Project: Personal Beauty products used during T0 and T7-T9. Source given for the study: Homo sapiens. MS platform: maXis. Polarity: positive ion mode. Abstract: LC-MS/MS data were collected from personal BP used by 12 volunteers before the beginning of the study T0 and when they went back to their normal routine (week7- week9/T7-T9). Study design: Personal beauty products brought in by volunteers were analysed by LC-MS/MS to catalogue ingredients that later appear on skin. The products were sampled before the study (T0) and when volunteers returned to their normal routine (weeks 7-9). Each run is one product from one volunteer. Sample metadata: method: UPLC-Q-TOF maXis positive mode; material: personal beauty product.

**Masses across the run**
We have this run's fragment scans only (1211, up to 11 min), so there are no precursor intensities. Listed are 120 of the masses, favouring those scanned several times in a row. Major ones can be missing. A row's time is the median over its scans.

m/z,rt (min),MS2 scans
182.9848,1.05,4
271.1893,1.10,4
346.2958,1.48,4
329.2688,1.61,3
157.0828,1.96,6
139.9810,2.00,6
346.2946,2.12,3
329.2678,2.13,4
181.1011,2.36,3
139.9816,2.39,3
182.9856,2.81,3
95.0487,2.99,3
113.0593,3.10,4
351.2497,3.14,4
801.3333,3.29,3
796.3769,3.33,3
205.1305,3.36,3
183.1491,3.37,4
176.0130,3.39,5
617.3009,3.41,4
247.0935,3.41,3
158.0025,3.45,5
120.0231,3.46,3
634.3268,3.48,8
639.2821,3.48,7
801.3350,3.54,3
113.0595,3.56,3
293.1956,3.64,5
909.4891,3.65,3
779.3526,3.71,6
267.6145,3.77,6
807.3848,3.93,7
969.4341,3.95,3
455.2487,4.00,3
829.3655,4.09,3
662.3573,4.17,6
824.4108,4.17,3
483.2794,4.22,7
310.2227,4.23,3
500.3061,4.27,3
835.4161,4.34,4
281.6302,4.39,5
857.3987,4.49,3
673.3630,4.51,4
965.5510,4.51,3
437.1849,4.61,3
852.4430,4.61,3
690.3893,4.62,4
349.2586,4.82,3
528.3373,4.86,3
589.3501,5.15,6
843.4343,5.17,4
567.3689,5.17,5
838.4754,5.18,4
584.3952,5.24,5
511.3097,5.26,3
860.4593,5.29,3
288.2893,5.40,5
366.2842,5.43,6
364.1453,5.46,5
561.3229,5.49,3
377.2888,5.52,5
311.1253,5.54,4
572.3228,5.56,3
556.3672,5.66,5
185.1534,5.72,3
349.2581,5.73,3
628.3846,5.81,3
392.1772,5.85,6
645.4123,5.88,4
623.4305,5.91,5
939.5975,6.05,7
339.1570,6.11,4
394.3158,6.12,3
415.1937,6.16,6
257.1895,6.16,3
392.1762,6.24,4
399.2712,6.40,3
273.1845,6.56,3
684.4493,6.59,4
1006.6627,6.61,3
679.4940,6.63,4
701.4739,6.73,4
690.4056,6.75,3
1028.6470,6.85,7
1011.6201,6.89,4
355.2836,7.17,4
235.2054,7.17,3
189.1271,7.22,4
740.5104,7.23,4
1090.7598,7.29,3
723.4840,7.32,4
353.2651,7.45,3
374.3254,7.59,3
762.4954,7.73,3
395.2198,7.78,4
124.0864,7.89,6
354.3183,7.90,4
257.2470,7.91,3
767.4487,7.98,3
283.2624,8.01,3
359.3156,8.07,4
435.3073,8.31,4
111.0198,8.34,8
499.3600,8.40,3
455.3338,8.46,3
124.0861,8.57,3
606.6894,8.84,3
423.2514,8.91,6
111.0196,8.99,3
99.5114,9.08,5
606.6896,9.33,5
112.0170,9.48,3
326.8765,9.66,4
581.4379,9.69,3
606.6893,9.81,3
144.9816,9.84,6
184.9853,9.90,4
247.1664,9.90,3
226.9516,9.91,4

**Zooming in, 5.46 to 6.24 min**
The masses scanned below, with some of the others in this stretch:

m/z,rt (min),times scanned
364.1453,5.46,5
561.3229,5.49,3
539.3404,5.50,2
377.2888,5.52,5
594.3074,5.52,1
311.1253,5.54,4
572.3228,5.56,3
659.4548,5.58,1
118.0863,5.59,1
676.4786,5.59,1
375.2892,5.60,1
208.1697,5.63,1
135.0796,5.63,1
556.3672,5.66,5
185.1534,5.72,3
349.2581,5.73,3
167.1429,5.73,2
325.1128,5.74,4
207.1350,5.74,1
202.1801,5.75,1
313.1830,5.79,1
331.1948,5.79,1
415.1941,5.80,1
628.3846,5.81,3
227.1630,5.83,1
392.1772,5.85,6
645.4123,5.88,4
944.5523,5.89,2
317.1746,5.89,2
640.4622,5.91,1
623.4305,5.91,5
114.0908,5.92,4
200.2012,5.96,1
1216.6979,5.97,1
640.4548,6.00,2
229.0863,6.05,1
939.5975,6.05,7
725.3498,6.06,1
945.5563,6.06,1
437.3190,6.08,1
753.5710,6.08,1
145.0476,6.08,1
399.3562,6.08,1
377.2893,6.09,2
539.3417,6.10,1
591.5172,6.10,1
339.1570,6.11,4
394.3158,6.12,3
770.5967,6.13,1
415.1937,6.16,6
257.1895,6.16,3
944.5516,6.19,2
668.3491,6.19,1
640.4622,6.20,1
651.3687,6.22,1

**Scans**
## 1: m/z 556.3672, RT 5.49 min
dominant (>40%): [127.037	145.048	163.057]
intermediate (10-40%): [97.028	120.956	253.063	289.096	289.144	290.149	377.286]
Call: Ion formula probably C26H54NO11+.

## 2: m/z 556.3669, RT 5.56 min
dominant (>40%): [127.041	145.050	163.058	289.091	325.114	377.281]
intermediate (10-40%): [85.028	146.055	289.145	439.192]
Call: Ion formula probably C26H54NO11+. This ion alone may not settle the call. Some main peaks are unassigned, so the spectrum may be mixed.

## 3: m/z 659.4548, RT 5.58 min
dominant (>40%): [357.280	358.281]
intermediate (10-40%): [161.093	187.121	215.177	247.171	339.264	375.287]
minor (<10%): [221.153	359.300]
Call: Ion formula probably C39H63O8+.
Possible structures for C39H62O8 [M+H]+ (probability):
0.20 CC(CCC(=O)O)C1CCC2C3CCC4CC(OC5OC6OC7(C)CCC8C(C)CCC(C5C)C68OO7)CCC4(C)C3CC(O)C12C
0.18 CC(CCC(=O)O)C1CCC2C3C(O)CC4CC(OC5OC6OC7(C)CCC8C(C)CCC(C5C)C68OO7)CCC4(C)C3CCC12C
0.15 CC(CCC(=O)O)C1CCC2C3CC(O)C4CC(OC5OC6OC7(C)CCC8C(C)CCC(C5C)C68OO7)CCC4(C)C3CCC12C
0.47 not listed
Assigned peaks:
215.177 C16H23+
221.153 C14H21O2+
247.171 C16H23O2+
357.280 C24H37O2+
375.287 C24H39O3+

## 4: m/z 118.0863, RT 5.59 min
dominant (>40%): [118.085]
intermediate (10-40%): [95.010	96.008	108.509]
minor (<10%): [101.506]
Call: Ion formula probably C5H12NO2+. This scan alone may not settle the call.

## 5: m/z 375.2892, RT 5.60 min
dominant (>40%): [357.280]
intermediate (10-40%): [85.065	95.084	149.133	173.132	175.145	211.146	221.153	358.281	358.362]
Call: The ion is C24H39O3+. Some main peaks are unassigned, so the spectrum may be mixed.

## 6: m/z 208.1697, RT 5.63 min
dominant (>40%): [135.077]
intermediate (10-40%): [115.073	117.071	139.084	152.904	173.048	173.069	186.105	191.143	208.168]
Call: The ion is C13H22NO+. This scan alone may not settle the call. Some main peaks are unassigned, so the spectrum may be mixed.

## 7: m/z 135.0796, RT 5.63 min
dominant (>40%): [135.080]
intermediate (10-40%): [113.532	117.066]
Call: The ion is C9H11O+. This scan alone may not settle the call.

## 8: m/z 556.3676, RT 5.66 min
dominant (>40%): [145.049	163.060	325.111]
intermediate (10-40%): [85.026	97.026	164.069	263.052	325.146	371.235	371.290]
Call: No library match. No formula scored well.

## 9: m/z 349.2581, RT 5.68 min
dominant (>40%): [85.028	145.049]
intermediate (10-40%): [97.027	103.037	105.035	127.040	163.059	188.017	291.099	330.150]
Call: Ion C18H37O6+, likely [M+H]+ of C18H36O6; structure open. Class: Fatty Acyls.
Possible structures for C18H36O6 [M+H]+ (probability):
0.46 Lauryl glucoside, CCCCCCCCCCCCOC1OC(CO)C(O)C(O)C1O
0.04 2-dodecan-2-yloxy-6-(hydroxymethyl)oxane-3,4,5-triol, CCCCCCCCCCC(C)OC1OC(CO)C(O)C(O)C1O
0.04 2-[(1R)-1,2-dihydroxyethyl]-5-dodecoxyoxolane-3,4-diol, CCCCCCCCCCCCOC1OC(C(O)CO)C(O)C1O
0.46 not listed
Assigned peaks:
85.028 C4H5O2+
97.027 C5H5O2+
103.037 C4H7O3+
127.040 C6H7O3+
145.049 C6H9O4+
163.059 C6H11O5+

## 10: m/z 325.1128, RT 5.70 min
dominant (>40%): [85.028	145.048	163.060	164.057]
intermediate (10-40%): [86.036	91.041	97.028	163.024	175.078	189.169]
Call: The ion is C12H21O10+.
Assigned peaks:
85.028 C4H5O2+
97.028 C5H5O2+
145.048 C6H9O4+
163.024 C5H7O6+
163.060 C6H11O5+

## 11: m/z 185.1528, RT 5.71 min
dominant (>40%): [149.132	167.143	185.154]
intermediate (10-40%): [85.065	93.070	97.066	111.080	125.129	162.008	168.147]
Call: The ion is C11H21O2+.
Possible structures for C11H20O2 [M+H]+ (probability):
0.25 delta-Undecalactone, CCCCCCC1CCCC(=O)O1
0.10 7-pentyloxepan-2-one, CCCCCC1CCCCC(=O)O1
0.09 gamma-Undecalactone, CCCCCCCC1CCC(=O)O1
0.08 CCCCCCC1(C)CCC(=O)O1
0.05 4-octyloxetan-2-one, CCCCCCCCC1CC(=O)O1
0.43 not listed
Assigned peaks:
85.065 C5H9O+
93.070 C7H9+
97.066 C6H9O+ (C5H12O lost)
111.080 C7H11O+ (C4H10O lost)
149.132 C11H17+ (2 H2O lost)
167.143 C11H19O+ (H2O lost)
185.154 precursor

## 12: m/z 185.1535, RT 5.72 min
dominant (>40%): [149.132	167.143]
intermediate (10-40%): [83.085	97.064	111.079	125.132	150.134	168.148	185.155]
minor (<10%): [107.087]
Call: Likely delta-Undecalactone, CCCCCCC1CCCC(=O)O1 or a close isomer (C11H20O2, [M+H]+). Class: Lactones.
Possible structures for C11H20O2 [M+H]+ (probability):
0.39 delta-Undecalactone, CCCCCCC1CCCC(=O)O1
0.07 CCCCCCC1(C)CCC(=O)O1
0.54 not listed
Assigned peaks:
83.085 C6H11+
97.064 C6H9O+ (C5H12O lost)
111.079 C7H11O+ (C4H10O lost)
125.132 C9H17+ (C2H4O2 lost)
149.132 C11H17+ (2 H2O lost)
167.143 C11H19O+ (H2O lost)
185.155 precursor

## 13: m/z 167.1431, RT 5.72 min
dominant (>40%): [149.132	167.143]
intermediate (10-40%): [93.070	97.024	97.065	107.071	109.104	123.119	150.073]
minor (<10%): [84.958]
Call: Elutes with scan 12, and the two masses fit one molecule, C11H20O2, as [M+H]+ there and [M+H-H2O]+ here. That would make the ion C11H19O+.

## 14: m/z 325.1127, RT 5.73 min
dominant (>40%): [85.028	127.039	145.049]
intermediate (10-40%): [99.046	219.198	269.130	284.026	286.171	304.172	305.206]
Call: The ion is C12H21O10+. Some main peaks are unassigned, so the spectrum may be mixed.

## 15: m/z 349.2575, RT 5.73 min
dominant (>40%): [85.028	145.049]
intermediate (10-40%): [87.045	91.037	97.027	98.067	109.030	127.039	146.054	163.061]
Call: Ion C18H37O6+, likely [M+H]+ of C18H36O6; structure open. Class: Fatty Acyls.
Possible structures for C18H36O6 [M+H]+ (probability):
0.46 Lauryl glucoside, CCCCCCCCCCCCOC1OC(CO)C(O)C(O)C1O
0.04 2-dodecan-2-yloxy-6-(hydroxymethyl)oxane-3,4,5-triol, CCCCCCCCCCC(C)OC1OC(CO)C(O)C(O)C1O
0.04 2-[(1R)-1,2-dihydroxyethyl]-5-dodecoxyoxolane-3,4-diol, CCCCCCCCCCCCOC1OC(C(O)CO)C(O)C1O
0.46 not listed
Assigned peaks:
85.028 C4H5O2+
97.027 C5H5O2+
109.030 C6H5O2+
127.039 C6H7O3+
145.049 C6H9O4+
163.061 C6H11O5+

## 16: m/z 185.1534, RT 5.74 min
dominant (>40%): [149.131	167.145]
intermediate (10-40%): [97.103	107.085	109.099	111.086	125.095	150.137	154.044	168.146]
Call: The ion is C11H21O2+.

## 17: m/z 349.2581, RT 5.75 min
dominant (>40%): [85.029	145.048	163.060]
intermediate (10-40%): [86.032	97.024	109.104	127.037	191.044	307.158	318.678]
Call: Ion C18H37O6+, likely [M+H]+ of C18H36O6; structure open. Some main peaks are unassigned, so the spectrum may be mixed.

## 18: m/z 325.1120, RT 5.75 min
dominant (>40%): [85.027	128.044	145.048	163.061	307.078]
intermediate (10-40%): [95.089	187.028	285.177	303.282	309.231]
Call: The ion is C12H21O10+.

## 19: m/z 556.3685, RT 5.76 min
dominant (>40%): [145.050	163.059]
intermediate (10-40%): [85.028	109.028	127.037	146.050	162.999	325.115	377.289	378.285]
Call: Ion formula probably C26H54NO11+.
Possible structures for C26H50O11 [M+NH4]+ (probability):
0.20 CCCCCCCCCCCCCCOC1OC(CO)C(OC2OC(CO)C(O)C(O)C2O)C(O)C1O
0.07 CCCCCCCCCCCCCCOC1OC(COC2OC(CO)C(O)C(O)C2O)C(O)C(O)C1O
0.05 CCCCCCCCCCCC(CC)OC1OC(CO)C(OC2OC(CO)C(O)C(O)C2O)C(O)C1O
0.05 CCCCCCCCCCCCC(C)OC1OC(CO)C(OC2OC(CO)C(O)C(O)C2O)C(O)C1O
0.04 CCCCCCCCCCC(CCC)OC1OC(CO)C(OC2OC(CO)C(O)C(O)C2O)C(O)C1O
0.59 not listed
Assigned peaks:
85.028 C4H5O2+
109.028 C6H5O2+
145.050 C6H9O4+
163.059 C6H11O5+
377.289 C20H41O6+
378.285 C19H40NO6+

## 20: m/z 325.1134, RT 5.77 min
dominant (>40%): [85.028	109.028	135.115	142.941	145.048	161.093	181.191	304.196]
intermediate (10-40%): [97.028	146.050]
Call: The ion is C12H21O10+. Some main peaks are unassigned, so the spectrum may be mixed.

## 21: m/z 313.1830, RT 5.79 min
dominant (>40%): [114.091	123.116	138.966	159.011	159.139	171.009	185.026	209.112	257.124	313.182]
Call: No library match. No formula scored well. Low-mass fragments fit 159.139 C9H19O2+.

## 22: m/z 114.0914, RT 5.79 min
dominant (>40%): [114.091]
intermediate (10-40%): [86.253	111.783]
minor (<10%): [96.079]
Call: The ion is C6H12NO+. This scan alone may not settle the call.

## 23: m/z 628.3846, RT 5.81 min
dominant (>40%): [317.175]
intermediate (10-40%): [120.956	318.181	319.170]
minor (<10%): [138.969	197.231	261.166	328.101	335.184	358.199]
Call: Ion formula probably C36H54NO8+.
Assigned peaks:
317.175 C19H25O4+
319.170 C22H23O2+
328.101 C14H18NO8+
335.184 C19H27O5+
358.199 C21H28NO4+

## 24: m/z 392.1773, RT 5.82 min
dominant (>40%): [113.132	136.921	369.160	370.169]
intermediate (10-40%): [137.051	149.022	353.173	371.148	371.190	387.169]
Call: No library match. No formula scored well. Low-mass fragments fit 113.132 C8H17+.

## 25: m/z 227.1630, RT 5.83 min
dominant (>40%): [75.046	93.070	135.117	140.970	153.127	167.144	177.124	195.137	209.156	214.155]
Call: [M+H]+ of C13H22O3; a weak lead is Methyl dihydrojasmonate, CCCCCC1C(=O)CCC1CC(=O)OC or something close to it.
Possible structures for C13H22O3 [M+H]+ (probability):
0.43 Methyl dihydrojasmonate, CCCCCC1C(=O)CCC1CC(=O)OC
0.05 methyl 2-[2-(3-methylbutyl)-3-oxocyclopentyl]acetate, COC(=O)CC1CCC(=O)C1CCC(C)C
0.03 Methyl cucurbate, CCC=CCC1C(O)CCC1CC(=O)OC
0.49 not listed
Assigned peaks:
93.070 C7H9+
135.117 C10H15+ (C3H8O3 lost)
153.127 C10H17O+ (C3H6O2 lost)
167.144 C11H19O+ (C2H4O2 lost)
195.137 C12H19O2+ (CH4O lost)

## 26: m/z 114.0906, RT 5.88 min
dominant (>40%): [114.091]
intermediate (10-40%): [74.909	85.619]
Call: Ion formula probably C6H12NO+. This scan alone may not settle the call.

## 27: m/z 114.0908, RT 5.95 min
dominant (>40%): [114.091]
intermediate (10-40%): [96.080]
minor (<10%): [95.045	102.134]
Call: Ion C6H12NO+, likely [M+H]+ of C6H11NO; structure open.

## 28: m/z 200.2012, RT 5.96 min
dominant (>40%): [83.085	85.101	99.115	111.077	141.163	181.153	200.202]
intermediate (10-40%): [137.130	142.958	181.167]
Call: Ion formula probably C12H26NO+. Some main peaks are unassigned, so the spectrum may be mixed.

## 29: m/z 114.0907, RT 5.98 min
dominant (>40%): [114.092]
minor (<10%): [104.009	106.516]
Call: The ion is C6H12NO+. This scan alone may not settle the call.

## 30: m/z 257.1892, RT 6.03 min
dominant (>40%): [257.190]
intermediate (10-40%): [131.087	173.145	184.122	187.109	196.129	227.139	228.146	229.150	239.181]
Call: Ion formula probably C18H25O+. This scan alone may not settle the call. Some main peaks are unassigned, so the spectrum may be mixed.

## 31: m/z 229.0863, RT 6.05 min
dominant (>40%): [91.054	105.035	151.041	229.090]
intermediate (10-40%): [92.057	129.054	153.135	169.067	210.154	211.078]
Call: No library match. No formula scored well. Low-mass fragments fit 91.054 C7H7+.

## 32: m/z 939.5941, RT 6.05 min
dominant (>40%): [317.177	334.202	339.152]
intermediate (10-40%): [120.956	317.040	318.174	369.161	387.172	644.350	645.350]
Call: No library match. No formula scored well.

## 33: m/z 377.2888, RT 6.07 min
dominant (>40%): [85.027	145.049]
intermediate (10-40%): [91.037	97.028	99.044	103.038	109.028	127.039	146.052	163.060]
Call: Ion C20H41O6+, likely [M+H]+ of C20H40O6; structure open. Class: Fatty Acyls.
Possible structures for C20H40O6 [M+H]+ (probability):
0.50 2-(hydroxymethyl)-6-tetradecoxyoxane-3,4,5-triol, CCCCCCCCCCCCCCOC1OC(CO)C(O)C(O)C1O
0.04 2-[(1R)-1,2-dihydroxyethyl]-5-tetradecoxyoxolane-3,4-diol, CCCCCCCCCCCCCCOC1OC(C(O)CO)C(O)C1O
0.46 not listed
Assigned peaks:
85.027 C4H5O2+
97.028 C5H5O2+
99.044 C5H7O2+
103.038 C4H7O3+
109.028 C6H5O2+
127.039 C6H7O3+
145.049 C6H9O4+
163.060 C6H11O5+

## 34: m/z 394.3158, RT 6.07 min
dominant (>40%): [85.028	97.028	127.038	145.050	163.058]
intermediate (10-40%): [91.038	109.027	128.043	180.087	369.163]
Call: Appears at about the same time as scan 33, and the two masses fit one molecule, C20H40O6, as [M+H]+ there and [M+NH4]+ here. So this ion is probably C20H44NO6+.
Assigned peaks:
85.028 C4H5O2+
91.038 C3H7O3+
97.028 C5H5O2+
109.027 C6H5O2+
127.038 C6H7O3+
145.050 C6H9O4+
163.058 C6H11O5+
180.087 C6H14NO5+

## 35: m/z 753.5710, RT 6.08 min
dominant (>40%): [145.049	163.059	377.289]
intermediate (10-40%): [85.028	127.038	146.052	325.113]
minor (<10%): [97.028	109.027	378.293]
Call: Elutes with scan 33, and the two masses fit one molecule, C20H40O6, as [M+H]+ there and [2M+H]+ here. That would make the ion C40H81O12+.
Assigned peaks:
85.028 C4H5O2+
97.028 C5H5O2+
109.027 C6H5O2+
127.038 C6H7O3+
145.049 C6H9O4+
163.059 C6H11O5+
325.113 C12H21O10+
377.289 C20H41O6+

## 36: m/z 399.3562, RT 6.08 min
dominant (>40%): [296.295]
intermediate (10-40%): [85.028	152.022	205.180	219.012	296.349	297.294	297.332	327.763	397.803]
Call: The ion is C23H47N2O3+. This scan alone may not settle the call.

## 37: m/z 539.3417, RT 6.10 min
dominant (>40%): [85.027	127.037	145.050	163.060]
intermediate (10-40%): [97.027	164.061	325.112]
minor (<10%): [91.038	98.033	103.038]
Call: Ion C26H51O11+, likely [M+H]+ of C26H50O11; structure open.
Possible structures for C26H50O11 [M+H]+ (probability):
0.05 CCCCCCCCCCCCCCOC1OC(CO)C(OC2OC(CO)C(O)C(O)C2O)C(O)C1O
0.04 CCCCCCCCCCCCCCOC1OC(COC2OC(CO)C(O)C(O)C2O)C(O)C(O)C1O
0.04 CCCCCCCCCCCCCCOC1OC(CO)C(O)C(O)C1OC1OC(CO)C(O)C(O)C1O
0.87 not listed
Assigned peaks:
85.027 C4H5O2+
91.038 C3H7O3+
97.027 C5H5O2+
103.038 C4H7O3+
145.050 C6H9O4+
163.060 C6H11O5+
325.112 C12H21O10+

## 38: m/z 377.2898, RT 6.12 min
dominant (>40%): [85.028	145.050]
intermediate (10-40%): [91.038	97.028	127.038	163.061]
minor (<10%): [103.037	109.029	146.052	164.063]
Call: Ion C20H41O6+, likely [M+H]+ of C20H40O6; structure open. Class: Fatty Acyls.
Possible structures for C20H40O6 [M+H]+ (probability):
0.50 2-(hydroxymethyl)-6-tetradecoxyoxane-3,4,5-triol, CCCCCCCCCCCCCCOC1OC(CO)C(O)C(O)C1O
0.04 2-[(1R)-1,2-dihydroxyethyl]-5-tetradecoxyoxolane-3,4-diol, CCCCCCCCCCCCCCOC1OC(C(O)CO)C(O)C1O
0.46 not listed
Assigned peaks:
85.028 C4H5O2+
91.038 C3H7O3+
97.028 C5H5O2+
109.029 C6H5O2+
127.038 C6H7O3+
145.050 C6H9O4+
163.061 C6H11O5+

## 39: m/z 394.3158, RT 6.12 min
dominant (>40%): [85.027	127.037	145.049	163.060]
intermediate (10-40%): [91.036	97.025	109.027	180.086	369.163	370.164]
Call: Appears at about the same time as scan 33, and the two masses fit one molecule, C20H40O6, as [M+H]+ there and [M+NH4]+ here. That would make the ion C20H44NO6+.

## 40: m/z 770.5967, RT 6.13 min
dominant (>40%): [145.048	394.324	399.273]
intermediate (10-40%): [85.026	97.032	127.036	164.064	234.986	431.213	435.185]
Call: Comes out with scan 33, and together they fit one molecule, C20H40O6, as [M+H]+ there and [2M+NH4]+ here. So this ion is probably C40H84NO12+.

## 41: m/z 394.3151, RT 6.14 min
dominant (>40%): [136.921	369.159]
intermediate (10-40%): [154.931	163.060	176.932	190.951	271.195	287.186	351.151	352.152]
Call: Appears at about the same time as scan 33, and the two masses fit one molecule, C20H40O6, as [M+H]+ there and [M+NH4]+ here. That would make the ion C20H44NO6+.

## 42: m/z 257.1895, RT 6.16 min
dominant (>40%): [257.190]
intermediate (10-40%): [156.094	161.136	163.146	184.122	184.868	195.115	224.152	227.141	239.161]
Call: Ion formula probably C18H25O+. This scan alone may not settle the call.

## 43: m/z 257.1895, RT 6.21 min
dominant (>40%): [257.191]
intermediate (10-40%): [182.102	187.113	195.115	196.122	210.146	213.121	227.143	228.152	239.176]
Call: Ion formula probably C18H25O+.

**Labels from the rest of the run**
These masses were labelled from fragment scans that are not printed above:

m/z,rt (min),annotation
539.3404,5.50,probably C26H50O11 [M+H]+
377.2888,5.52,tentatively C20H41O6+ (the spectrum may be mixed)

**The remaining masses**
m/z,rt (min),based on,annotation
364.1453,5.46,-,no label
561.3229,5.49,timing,probably [M+Na]+ of the molecule that gives 539.3404 (C26H50O11)
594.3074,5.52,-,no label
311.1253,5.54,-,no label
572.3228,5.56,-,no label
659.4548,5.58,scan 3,tentatively C39H63O8+
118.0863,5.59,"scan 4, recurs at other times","tentatively C5H12NO2+ (perhaps background, or a peak's tail)"
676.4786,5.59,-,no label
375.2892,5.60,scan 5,probably C24H39O3+ (the spectrum may be mixed)
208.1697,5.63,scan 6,probably C13H22NO+ (the spectrum may be mixed)
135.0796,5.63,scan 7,probably C9H11O+
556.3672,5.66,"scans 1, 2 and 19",tentatively C26H54NO11+
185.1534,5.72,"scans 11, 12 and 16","likely delta-Undecalactone or an isomer, C11H20O2 [M+H]+"
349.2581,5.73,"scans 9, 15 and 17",probably C18H36O6 [M+H]+
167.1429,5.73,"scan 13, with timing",probably [M+H-H2O]+ of the molecule that gives 185.1534 (likely delta-Undecalactone or an isomer)
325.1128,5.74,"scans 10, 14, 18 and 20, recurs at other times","C12H21O10+ (perhaps background, or a peak's tail)"
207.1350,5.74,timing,probably [M+Na]+ of the molecule that gives 185.1534 (likely delta-Undecalactone or an isomer)
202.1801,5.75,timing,probably [M+NH4]+ of the molecule that gives 185.1534 (likely delta-Undecalactone or an isomer)
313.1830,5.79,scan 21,no label
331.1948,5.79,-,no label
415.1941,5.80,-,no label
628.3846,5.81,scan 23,tentatively C36H54NO8+
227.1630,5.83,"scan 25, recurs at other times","tentatively Methyl dihydrojasmonate or an isomer, C13H22O3 [M+H]+ (perhaps background, or a peak's tail)"
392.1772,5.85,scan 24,no label
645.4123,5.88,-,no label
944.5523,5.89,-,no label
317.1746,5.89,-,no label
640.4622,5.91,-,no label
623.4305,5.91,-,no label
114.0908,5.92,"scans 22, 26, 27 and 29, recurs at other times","probably C6H11NO [M+H]+ (perhaps background, or a peak's tail)"
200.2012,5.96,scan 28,tentatively C12H26NO+ (the spectrum may be mixed)
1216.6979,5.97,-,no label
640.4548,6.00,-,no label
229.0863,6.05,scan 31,no label
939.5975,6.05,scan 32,no label
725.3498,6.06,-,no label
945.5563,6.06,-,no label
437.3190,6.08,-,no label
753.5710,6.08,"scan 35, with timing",probably [2M+H]+ of the molecule that gives 377.2893 (C20H40O6)
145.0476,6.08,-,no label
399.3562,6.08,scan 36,probably C23H47N2O3+
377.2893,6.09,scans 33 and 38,probably C20H40O6 [M+H]+
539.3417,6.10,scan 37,probably C26H50O11 [M+H]+
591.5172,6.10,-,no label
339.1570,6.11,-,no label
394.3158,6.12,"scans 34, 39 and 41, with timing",probably [M+NH4]+ of the molecule that gives 377.2893 (C20H40O6)
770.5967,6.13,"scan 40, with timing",probably [2M+NH4]+ of the molecule that gives 377.2893 (C20H40O6)
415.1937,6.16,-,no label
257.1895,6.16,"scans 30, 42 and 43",tentatively C18H25O+ (the spectrum may be mixed)
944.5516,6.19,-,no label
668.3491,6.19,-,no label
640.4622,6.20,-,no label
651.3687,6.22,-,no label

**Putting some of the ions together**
- At 5.50 min, 2 masses probably come from one molecule, C26H50O11: 539.3404 [M+H]+ and 561.3229 [M+Na]+.
- At 5.72 min, 4 masses probably come from one molecule, likely delta-Undecalactone or an isomer (C11H20O2): 185.1534 [M+H]+, 207.1350 [M+Na]+, 202.1801 [M+NH4]+ and 167.1429 [M+H-H2O]+.
- At 6.09 min, 4 masses probably come from one molecule, C20H40O6: 377.2893 [M+H]+, 394.3158 [M+NH4]+, 753.5710 [2M+H]+ and 770.5967 [2M+NH4]+.